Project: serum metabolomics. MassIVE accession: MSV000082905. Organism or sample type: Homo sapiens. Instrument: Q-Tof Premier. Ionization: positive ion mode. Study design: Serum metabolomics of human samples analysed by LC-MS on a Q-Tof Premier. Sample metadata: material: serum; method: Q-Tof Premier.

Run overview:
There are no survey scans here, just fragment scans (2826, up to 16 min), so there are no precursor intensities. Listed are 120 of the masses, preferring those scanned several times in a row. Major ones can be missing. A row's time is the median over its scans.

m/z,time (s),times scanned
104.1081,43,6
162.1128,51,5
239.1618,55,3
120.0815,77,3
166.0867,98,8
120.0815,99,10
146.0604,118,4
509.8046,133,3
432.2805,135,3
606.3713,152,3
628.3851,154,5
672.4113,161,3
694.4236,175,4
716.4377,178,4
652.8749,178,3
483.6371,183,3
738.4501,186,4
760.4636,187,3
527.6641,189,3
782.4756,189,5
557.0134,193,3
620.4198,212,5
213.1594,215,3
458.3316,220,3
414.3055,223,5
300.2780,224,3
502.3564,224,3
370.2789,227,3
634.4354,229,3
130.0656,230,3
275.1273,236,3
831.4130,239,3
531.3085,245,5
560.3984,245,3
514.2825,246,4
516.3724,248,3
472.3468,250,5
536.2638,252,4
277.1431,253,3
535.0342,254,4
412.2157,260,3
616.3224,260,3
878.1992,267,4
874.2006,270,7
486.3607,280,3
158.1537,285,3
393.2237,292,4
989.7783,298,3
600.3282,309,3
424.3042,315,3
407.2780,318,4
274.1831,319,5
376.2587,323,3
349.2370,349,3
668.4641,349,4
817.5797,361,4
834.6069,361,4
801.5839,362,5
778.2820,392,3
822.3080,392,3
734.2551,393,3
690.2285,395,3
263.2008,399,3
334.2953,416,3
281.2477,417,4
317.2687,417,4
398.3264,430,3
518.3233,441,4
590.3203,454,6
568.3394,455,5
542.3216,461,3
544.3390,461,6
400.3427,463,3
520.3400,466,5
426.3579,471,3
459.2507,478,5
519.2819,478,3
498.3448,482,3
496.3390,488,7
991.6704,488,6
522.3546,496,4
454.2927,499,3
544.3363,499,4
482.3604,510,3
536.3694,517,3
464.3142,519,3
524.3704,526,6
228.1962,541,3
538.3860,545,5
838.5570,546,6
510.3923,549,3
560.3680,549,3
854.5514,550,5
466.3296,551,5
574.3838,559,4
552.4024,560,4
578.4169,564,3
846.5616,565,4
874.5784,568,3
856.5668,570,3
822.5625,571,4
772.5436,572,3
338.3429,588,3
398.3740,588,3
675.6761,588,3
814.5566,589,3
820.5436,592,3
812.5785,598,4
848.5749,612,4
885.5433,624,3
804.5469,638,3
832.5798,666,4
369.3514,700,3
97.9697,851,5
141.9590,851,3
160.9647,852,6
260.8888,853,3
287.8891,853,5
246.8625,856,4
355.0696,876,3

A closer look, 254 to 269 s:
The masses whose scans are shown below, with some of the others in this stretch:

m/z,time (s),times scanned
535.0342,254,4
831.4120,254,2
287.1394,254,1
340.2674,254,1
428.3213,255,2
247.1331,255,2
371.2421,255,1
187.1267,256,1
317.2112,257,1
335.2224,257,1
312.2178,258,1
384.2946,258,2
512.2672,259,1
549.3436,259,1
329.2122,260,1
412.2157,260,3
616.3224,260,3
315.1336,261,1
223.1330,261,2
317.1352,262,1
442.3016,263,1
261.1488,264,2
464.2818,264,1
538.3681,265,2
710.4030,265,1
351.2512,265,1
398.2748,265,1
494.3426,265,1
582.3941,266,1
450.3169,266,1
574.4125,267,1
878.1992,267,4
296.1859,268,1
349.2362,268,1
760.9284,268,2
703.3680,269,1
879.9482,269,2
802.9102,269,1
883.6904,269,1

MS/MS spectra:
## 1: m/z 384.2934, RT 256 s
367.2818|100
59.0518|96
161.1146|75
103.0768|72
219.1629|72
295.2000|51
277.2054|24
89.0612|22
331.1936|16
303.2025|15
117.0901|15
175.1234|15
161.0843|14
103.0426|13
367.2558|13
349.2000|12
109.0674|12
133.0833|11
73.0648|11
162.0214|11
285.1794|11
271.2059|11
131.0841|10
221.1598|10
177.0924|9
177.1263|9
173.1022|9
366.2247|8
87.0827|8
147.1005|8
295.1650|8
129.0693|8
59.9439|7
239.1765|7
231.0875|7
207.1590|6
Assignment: By mass alone: 103.0768 C5H11O2+, 89.0612 C4H9O2+. No formula scored well. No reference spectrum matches.

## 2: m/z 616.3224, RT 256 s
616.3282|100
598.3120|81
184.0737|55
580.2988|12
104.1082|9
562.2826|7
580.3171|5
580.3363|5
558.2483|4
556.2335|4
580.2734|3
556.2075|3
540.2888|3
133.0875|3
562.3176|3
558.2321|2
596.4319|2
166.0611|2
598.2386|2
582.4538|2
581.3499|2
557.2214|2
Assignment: Precursor loses H2O to 598.3120. By mass alone: 104.1082 C5H14NO+. No formula scored well. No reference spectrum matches.

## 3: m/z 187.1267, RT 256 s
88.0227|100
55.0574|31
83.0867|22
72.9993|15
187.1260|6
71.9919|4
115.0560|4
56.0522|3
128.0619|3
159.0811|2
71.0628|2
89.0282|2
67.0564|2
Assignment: Ion formula probably C9H19N2S+. This spectrum alone may not be enough to confirm it. Estimated probability 0.58.
Structure candidates for C9H18N2S [M+H]+, most likely first:
  3-cyclohexyl-1,1-dimethylthiourea, CN(C)C(=S)NC1CCCCC1 0.41
  other 0.59
Annotated peaks:
  m/z 187.1260 precursor
  m/z 88.0227 C3H6NS+
  m/z 83.0867 C6H11+
  m/z 71.9919 C2H2NS+

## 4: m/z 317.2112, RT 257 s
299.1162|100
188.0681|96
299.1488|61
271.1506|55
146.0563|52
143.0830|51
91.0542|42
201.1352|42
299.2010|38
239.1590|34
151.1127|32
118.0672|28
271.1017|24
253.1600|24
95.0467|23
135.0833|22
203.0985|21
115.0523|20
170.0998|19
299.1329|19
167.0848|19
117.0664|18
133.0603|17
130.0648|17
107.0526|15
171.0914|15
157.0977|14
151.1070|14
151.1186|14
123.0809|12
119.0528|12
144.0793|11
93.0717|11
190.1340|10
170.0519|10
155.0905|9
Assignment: Ion formula probably C20H29O3+. Some main peaks are unassigned, so the spectrum may be mixed.

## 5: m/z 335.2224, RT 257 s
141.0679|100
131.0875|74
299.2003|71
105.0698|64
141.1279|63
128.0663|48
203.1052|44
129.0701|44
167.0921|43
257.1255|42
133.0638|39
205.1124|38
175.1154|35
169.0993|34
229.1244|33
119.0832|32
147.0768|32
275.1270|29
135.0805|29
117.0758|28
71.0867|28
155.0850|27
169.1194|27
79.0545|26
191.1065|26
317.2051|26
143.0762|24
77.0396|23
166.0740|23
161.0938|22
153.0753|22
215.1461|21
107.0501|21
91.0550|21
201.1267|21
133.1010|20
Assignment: The ion is C20H31O4+. Some main peaks are unassigned, so the spectrum may be mixed.

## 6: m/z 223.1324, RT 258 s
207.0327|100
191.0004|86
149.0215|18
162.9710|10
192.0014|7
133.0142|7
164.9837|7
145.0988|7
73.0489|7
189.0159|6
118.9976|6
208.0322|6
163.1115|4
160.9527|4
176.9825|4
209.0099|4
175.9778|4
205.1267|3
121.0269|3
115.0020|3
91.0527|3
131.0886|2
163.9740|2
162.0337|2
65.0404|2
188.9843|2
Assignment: Ion formula probably C13H19O3+. This spectrum alone may not be enough to confirm it. Some main peaks are unassigned, so the spectrum may be mixed.

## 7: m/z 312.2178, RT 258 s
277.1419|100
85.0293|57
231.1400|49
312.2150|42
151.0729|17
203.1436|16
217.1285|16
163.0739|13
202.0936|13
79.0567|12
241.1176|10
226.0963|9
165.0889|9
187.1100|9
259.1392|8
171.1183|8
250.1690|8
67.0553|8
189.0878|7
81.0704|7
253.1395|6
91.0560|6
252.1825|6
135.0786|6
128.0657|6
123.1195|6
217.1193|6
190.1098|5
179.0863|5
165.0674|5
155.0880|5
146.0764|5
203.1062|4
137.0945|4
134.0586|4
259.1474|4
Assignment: By mass alone: 85.0293 C4H5O2+, 81.0704 C6H9+, 67.0553 C5H7+. No formula scored well. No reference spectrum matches.

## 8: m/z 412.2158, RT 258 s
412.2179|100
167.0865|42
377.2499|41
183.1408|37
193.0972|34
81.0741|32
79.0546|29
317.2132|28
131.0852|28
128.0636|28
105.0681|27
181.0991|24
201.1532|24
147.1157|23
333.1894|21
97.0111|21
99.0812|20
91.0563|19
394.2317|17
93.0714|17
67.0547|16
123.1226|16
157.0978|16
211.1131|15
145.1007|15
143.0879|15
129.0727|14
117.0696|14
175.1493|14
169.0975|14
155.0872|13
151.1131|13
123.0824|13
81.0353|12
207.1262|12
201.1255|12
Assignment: By mass alone: 155.0872 C12H11+, 123.0824 C8H11O+, 93.0714 C7H9+, 79.0546 C6H7+, 67.0547 C5H7+. No formula scored well. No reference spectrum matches.

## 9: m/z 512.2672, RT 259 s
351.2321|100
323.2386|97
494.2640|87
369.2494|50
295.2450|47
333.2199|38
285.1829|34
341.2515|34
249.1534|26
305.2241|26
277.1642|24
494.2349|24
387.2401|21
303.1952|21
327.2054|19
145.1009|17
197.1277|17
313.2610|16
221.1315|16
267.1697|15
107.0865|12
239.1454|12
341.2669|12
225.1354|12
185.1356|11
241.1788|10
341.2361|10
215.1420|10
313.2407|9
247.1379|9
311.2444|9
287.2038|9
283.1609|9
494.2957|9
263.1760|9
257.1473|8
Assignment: By mass alone: 107.0865 C8H11+. No formula scored well. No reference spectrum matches.

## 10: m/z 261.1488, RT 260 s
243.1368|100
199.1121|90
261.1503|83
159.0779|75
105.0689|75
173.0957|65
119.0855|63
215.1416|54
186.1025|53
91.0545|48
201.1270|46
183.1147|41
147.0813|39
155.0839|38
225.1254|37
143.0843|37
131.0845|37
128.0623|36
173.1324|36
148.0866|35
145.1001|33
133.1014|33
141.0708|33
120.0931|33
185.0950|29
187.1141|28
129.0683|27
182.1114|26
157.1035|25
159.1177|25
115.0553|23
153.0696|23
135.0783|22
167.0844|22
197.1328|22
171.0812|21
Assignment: The ion is C16H21O3+. Estimated probability 1.00.
Annotated peaks:
  m/z 261.1503 precursor
  m/z 243.1368 C16H19O2+
  m/z 201.1270 C14H17O+
  m/z 199.1121 C14H15O+
  m/z 197.1328 C15H17+
  m/z 187.1141 C13H15O+
  m/z 173.1324 C13H17+
  m/z 173.0957 C12H13O+
  m/z 171.0812 C12H11O+
  m/z 159.1177 C12H15+
  m/z 147.0813 C10H11O+
  m/z 141.0708 C11H9+
  m/z 133.1014 C10H13+
  m/z 119.0855 C9H11+
  m/z 115.0553 C9H7+
  m/z 105.0689 C8H9+
  m/z 91.0545 C7H7+

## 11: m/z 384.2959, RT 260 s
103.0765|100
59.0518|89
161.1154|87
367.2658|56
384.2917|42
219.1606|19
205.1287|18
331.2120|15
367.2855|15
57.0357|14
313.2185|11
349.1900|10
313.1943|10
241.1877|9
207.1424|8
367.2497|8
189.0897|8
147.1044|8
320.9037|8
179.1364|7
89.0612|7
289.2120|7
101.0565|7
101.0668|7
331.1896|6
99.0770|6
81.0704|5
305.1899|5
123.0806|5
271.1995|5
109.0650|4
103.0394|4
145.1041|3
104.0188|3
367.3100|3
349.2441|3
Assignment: By mass alone: 89.0612 C4H9O2+, 81.0704 C6H9+. No formula scored well. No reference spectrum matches.

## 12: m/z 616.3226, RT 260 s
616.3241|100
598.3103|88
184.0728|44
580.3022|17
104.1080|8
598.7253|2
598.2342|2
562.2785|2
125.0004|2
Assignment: Precursor loses 2 H2O to 580.3022. Tentative formulas, best first: C36H43FN3O5+, score 0.74; C32H46N3O9+, score 0.23. Top candidate: [M+H]+ of C36H42FN3O5. If C36H43FN3O5+: assigned ions: 598.3103 C36H41FN3O4+, 580.3022 C36H39FN3O3+, 104.1080 C5H14NO+. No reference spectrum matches.

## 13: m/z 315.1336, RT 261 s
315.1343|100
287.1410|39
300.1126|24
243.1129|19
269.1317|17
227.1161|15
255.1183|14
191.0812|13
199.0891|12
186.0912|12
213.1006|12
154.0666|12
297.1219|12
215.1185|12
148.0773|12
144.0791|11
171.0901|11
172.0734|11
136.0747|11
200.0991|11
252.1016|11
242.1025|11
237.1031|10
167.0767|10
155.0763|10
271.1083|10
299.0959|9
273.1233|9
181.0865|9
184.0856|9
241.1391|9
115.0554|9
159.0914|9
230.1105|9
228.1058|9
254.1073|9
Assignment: Ion C17H19N2O4+, likely [M+H]+ of C17H18N2O4; structure open. Estimated probability 0.82.
Structure candidates for C17H18N2O4 [M+H]+, most likely first:
  C=CC1=C(C)C(=O)NC1=Cc1[nH]c(C=O)c(CCC(=O)O)c1C 0.07
  C=CC1=C(C)C(=Cc2[nH]c(C=O)c(CCC(=O)O)c2C)NC1=O 0.03
  other 0.90
Annotated peaks:
  m/z 315.1343 precursor
  m/z 287.1410 C16H19N2O3+
  m/z 273.1233 C15H17N2O3+
  m/z 271.1083 C15H15N2O3+
  m/z 269.1317 C16H17N2O2+
  m/z 252.1016 C16H14NO2+
  m/z 243.1129 C14H15N2O2+
  m/z 237.1031 C15H13N2O+
  m/z 215.1185 C13H15N2O+
  m/z 199.0891 C12H11N2O+
  m/z 191.0812 C10H11N2O2+
  m/z 186.0912 C12H12NO+
  m/z 181.0865 C10H13O3+
  m/z 159.0914 C10H11N2+
  m/z 154.0666 C11H8N+
  m/z 148.0773 C9H10NO+
  m/z 115.0554 C9H7+

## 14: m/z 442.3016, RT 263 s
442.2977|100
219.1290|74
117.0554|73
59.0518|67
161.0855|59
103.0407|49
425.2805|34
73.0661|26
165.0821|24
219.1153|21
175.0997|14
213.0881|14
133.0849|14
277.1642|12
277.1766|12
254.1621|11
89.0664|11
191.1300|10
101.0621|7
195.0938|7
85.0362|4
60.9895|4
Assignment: By mass alone: 117.0554 C5H9O3+, 73.0661 C4H9O+. No formula scored well. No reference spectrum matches.

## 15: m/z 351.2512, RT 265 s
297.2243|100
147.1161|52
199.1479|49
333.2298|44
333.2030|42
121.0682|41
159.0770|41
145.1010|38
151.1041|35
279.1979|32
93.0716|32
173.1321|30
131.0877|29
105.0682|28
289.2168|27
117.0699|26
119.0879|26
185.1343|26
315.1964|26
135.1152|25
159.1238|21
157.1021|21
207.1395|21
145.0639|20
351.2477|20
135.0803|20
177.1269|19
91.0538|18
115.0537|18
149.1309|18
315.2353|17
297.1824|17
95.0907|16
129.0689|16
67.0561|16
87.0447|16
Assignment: Ion formula probably C21H35O4+.

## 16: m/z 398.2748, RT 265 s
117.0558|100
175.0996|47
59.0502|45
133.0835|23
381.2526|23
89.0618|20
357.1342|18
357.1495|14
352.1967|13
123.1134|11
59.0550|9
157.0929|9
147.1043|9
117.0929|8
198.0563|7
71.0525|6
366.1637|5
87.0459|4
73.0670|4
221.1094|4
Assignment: Precursor loses NH3 to 381.2526. By mass alone: 117.0929 C6H13O2+, 59.0502 C3H7O+. Tentative formulas, best first: C18H40NO8+, score 0.13. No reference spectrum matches.

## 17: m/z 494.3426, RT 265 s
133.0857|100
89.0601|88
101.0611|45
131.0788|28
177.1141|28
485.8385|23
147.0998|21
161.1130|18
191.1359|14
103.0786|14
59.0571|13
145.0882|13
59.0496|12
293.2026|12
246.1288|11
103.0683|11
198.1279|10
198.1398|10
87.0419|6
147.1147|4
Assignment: By mass alone: 101.0611 C5H9O2+, 89.0601 C4H9O2+, 59.0496 C3H7O+. No formula scored well. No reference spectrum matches.

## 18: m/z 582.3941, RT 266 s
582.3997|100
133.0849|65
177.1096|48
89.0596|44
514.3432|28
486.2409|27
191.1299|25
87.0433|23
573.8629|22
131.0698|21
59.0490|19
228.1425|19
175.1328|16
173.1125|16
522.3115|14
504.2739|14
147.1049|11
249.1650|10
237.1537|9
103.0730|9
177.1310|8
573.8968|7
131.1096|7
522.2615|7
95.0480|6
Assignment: By mass alone: 89.0596 C4H9O2+, 87.0433 C4H7O2+, 59.0490 C3H7O+. No formula scored well. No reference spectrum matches.

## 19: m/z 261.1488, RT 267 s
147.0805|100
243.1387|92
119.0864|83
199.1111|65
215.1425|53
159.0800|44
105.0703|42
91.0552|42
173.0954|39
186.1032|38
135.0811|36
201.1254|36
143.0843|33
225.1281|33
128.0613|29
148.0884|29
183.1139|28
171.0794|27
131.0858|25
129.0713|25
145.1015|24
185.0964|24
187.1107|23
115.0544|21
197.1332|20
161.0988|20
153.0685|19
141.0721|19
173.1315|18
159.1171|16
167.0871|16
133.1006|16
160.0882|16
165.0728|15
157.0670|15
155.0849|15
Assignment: The ion is C16H21O3+. Estimated probability 1.00.
Annotated peaks:
  m/z 243.1387 C16H19O2+
  m/z 225.1281 C16H17O+
  m/z 215.1425 C15H19O+
  m/z 199.1111 C14H15O+
  m/z 197.1332 C15H17+
  m/z 185.0964 C13H13O+
  m/z 173.0954 C12H13O+
  m/z 167.0871 C13H11+
  m/z 159.1171 C12H15+
  m/z 159.0800 C11H11O+
  m/z 155.0849 C12H11+
  m/z 147.0805 C10H11O+
  m/z 145.1015 C11H13+
  m/z 135.0811 C9H11O+
  m/z 133.1006 C10H13+
  m/z 131.0858 C10H11+
  m/z 129.0713 C10H9+
  m/z 119.0864 C9H11+
  m/z 115.0544 C9H7+
  m/z 105.0703 C8H9+
  m/z 91.0552 C7H7+

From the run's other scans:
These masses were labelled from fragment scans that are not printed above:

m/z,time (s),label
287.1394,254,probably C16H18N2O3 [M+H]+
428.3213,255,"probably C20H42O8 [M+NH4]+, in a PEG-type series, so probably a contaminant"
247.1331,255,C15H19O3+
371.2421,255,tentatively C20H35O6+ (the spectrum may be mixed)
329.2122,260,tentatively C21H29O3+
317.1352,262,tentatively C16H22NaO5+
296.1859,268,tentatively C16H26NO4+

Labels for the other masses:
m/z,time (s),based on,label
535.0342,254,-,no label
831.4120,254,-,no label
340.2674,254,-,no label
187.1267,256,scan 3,tentatively C9H19N2S+
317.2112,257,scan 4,tentatively C20H29O3+ (the spectrum may be mixed)
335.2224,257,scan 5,probably C20H31O4+ (the spectrum may be mixed)
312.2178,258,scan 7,no label
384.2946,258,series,"likely a PEG-type polymer or detergent, one of a series 44.026 Da apart in neutral mass"
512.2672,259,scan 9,no label
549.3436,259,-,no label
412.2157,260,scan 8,no label
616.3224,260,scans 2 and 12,no label
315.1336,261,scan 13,probably C17H18N2O4 [M+H]+
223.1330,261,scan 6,tentatively C13H19O3+ (the spectrum may be mixed)
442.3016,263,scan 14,no label
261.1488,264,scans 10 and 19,C16H21O3+
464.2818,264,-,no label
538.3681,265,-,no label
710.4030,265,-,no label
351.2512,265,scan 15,tentatively C21H35O4+
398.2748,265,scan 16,no label
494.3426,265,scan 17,no label
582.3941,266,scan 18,no label
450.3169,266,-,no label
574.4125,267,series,"likely a PEG-type polymer or detergent, one of a series 44.026 Da apart in neutral mass"
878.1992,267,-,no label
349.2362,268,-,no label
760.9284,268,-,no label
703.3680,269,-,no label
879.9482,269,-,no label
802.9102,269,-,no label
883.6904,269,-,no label